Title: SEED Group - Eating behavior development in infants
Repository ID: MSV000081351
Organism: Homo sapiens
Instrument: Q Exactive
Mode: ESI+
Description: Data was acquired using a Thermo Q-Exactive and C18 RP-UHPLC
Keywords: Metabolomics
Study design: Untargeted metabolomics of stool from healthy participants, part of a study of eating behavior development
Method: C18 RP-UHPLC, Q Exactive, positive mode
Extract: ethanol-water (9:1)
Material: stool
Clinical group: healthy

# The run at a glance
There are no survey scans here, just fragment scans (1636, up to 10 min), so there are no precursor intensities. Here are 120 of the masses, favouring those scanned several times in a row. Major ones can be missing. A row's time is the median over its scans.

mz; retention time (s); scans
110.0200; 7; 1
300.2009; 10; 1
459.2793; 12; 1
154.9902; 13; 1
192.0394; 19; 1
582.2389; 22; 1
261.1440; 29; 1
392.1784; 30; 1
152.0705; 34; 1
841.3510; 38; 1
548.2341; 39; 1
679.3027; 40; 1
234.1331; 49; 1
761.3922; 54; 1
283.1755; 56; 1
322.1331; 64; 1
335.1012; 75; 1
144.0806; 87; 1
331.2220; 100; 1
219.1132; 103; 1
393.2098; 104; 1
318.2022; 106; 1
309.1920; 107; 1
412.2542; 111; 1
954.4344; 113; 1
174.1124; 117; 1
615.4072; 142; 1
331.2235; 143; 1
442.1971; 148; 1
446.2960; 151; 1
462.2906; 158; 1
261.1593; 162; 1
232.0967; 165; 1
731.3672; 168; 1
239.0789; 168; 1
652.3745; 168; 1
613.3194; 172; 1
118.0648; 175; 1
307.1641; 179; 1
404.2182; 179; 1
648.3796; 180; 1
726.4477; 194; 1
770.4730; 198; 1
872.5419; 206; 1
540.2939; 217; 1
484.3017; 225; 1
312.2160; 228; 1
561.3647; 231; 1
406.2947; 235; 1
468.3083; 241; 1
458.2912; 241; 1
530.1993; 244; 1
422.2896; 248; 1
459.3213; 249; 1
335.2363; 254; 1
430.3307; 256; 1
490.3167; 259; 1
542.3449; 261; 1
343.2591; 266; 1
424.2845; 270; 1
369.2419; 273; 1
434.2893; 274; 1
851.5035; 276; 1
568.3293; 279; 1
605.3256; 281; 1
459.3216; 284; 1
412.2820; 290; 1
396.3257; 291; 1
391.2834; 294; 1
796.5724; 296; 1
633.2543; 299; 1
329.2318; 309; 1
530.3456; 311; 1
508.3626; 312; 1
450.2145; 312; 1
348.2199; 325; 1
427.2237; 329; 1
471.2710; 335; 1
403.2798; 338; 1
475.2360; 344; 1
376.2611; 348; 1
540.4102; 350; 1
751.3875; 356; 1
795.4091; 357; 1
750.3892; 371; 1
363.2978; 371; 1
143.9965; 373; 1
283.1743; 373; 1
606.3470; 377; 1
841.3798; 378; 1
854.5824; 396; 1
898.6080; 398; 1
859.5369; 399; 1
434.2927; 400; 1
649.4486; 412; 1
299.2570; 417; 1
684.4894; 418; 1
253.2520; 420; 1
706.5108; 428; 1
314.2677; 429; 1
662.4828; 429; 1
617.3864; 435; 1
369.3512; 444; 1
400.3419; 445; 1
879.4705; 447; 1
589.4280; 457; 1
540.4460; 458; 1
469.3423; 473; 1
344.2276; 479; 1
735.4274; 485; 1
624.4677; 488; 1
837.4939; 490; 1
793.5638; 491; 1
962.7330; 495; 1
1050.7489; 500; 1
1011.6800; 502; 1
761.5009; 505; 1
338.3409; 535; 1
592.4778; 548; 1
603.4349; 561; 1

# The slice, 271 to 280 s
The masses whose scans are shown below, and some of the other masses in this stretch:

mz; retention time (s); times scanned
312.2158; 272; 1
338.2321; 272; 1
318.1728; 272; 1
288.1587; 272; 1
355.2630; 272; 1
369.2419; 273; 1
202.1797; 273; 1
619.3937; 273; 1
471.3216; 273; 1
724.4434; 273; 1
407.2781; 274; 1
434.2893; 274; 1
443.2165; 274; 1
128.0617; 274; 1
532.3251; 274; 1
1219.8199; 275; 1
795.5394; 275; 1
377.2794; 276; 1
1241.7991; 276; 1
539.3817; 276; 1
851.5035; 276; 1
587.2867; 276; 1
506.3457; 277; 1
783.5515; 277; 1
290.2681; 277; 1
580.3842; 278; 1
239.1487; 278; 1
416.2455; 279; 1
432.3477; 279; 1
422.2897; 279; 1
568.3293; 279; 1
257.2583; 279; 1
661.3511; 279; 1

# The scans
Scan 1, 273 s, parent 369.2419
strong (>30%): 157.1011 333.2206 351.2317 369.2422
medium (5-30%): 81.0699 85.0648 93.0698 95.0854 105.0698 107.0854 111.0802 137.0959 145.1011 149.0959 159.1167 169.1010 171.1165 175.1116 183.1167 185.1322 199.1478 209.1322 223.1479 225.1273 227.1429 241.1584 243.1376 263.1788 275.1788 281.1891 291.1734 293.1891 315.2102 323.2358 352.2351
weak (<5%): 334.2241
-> Composition C24H33O3+; not identified further. Class: Steroids and steroid derivatives.

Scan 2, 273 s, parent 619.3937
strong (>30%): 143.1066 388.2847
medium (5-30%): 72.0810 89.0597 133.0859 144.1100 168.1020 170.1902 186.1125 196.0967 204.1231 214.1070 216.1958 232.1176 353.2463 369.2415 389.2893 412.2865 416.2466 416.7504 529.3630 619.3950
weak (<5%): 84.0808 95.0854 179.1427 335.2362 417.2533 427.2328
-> By mass alone: 170.1902 C11H24N+, 143.1066 C8H15O2+, 89.0597 C4H9O2+, 72.0810 C4H10N+. Formula candidates: C34H55N2O8+ 0.42. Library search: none.

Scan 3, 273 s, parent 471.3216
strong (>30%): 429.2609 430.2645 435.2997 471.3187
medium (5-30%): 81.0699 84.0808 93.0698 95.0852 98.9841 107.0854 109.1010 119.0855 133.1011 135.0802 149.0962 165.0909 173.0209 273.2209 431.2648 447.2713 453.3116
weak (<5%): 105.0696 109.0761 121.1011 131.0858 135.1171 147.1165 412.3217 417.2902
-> Precursor loses H2O to 453.3116, 2 H2O to 435.2997. Tentative composition C28H43N2O4+. This ion alone may not settle the call. Much of the strong signal is not assigned to this ion.

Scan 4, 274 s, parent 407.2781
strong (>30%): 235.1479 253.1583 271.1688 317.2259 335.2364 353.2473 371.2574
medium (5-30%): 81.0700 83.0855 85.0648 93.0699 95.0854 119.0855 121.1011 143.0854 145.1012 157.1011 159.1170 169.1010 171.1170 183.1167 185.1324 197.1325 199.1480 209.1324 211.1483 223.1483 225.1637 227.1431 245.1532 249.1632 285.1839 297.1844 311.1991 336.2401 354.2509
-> Composition C24H39O5+; not identified further. Class: Steroids and steroid derivatives.

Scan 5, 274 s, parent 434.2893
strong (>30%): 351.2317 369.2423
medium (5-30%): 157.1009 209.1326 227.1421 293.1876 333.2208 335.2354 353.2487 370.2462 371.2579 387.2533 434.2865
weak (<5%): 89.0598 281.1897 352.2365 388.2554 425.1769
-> Composition C25H40NO5+; not identified further.

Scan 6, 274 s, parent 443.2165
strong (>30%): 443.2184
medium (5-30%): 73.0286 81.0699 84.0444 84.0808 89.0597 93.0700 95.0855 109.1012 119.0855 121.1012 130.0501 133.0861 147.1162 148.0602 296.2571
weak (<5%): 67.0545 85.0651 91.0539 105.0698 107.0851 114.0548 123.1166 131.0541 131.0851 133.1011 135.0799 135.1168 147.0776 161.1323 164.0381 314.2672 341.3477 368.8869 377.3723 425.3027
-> Tentative composition C24H31N2O6+. The call may need more than this one scan.

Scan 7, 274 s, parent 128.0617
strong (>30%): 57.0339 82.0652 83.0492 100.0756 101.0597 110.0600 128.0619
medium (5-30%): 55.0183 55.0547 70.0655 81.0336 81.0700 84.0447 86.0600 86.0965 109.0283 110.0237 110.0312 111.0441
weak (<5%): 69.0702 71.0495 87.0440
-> No confident formula. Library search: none.

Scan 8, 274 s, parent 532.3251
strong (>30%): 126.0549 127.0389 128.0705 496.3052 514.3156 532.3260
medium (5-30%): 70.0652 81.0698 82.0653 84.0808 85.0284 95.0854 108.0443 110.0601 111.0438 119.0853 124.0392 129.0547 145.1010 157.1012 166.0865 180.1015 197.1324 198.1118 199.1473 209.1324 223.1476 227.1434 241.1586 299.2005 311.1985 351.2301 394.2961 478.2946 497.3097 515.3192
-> Precursor loses H2O to 514.3156, 2 H2O to 496.3052, 3 H2O to 478.2946. Tentative composition C30H46NO7+.

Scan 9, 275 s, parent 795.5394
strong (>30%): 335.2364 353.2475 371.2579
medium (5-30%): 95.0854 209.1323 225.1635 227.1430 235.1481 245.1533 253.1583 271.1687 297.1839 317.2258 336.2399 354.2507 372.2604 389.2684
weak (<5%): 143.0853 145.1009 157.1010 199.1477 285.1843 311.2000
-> Tentative composition C48H75O9+. This ion alone may not settle the call.

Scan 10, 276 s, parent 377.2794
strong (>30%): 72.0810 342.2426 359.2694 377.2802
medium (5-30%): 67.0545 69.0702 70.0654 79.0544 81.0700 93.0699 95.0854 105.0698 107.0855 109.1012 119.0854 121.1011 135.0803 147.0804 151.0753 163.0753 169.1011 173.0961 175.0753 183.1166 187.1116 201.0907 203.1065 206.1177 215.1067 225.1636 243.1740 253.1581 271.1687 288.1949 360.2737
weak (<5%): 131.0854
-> Composition C22H37N2O3+; not identified further.

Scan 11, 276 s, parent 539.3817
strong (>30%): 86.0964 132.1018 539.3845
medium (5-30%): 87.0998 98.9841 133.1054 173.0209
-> By mass alone: 132.1018 C6H14NO2+, 86.0964 C5H12N+. Formula candidates: C26H56N2O7P+ 0.15. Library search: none.

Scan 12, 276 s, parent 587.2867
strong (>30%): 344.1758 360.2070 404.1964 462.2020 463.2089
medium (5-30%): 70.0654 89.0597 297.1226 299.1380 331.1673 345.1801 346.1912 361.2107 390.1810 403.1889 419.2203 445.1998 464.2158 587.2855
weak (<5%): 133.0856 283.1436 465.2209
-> C33H39N4O6+; most likely C33H38N4O6 as [M+H]+. No structure assigned. Class: Tetrapyrroles and derivatives.
Chance of each structure for C33H38N4O6 [M+H]+: C=CC1=C(C)C(=O)NC1=CC1=NC(=Cc2[nH]c(CC3NC(=O)C(CC)=C3C)c(C)c2CCC(=O)O)C(CCC(=O)O)=C1C (in silico): 0.12 | other: 0.88

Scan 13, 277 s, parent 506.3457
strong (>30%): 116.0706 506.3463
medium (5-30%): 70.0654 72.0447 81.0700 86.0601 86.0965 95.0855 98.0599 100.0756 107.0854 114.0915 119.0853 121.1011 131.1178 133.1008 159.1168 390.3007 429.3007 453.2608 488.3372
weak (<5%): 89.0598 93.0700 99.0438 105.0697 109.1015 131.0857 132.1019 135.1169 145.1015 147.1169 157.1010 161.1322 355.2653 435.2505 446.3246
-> Tentative composition C29H48NO6+. Class: Steroids and steroid derivatives.

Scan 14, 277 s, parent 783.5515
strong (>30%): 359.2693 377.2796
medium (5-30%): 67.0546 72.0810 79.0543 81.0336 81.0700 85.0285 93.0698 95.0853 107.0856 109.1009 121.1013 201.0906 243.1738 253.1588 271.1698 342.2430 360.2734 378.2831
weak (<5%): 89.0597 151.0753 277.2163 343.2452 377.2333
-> By mass alone: 121.1013 C9H13+, 93.0698 C7H9+, 81.0700 C6H9+, 79.0543 C6H7+, 72.0810 C4H10N+. No confident formula. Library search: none.

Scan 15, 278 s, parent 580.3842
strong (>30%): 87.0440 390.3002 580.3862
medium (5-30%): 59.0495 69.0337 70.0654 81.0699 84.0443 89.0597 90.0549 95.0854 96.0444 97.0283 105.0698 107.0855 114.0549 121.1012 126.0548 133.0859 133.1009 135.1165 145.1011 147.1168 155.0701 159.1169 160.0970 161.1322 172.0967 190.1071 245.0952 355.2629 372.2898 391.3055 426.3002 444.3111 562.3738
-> Tentative composition C32H54NO8+.

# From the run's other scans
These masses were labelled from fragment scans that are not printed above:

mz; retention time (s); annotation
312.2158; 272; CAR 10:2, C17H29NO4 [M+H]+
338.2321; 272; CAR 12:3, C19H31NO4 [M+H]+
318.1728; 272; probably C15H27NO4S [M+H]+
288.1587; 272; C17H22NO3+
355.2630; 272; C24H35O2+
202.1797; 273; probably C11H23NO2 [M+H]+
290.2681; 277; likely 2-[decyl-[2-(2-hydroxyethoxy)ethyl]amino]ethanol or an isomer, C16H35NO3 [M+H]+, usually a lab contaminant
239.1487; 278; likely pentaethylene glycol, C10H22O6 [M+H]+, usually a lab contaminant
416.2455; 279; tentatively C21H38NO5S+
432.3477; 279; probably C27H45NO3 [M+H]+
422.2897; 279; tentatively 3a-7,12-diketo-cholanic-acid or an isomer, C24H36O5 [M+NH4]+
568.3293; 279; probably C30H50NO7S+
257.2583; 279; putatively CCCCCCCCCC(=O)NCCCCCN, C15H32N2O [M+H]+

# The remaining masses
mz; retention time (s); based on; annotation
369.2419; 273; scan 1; C24H33O3+
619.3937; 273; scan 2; unassigned
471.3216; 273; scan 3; tentatively C28H43N2O4+ (the spectrum may be mixed)
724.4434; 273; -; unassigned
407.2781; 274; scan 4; C24H39O5+
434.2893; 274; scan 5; C25H40NO5+
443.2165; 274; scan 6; tentatively C24H31N2O6+
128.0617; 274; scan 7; unassigned
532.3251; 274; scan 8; tentatively C30H46NO7+
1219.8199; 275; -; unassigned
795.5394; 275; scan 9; tentatively C48H75O9+
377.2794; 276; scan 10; C22H37N2O3+
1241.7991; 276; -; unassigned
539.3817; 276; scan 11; unassigned
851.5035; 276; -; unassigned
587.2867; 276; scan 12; probably C33H38N4O6 [M+H]+
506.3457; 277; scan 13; tentatively C29H48NO6+
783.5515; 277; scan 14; unassigned
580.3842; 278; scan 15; tentatively C32H54NO8+
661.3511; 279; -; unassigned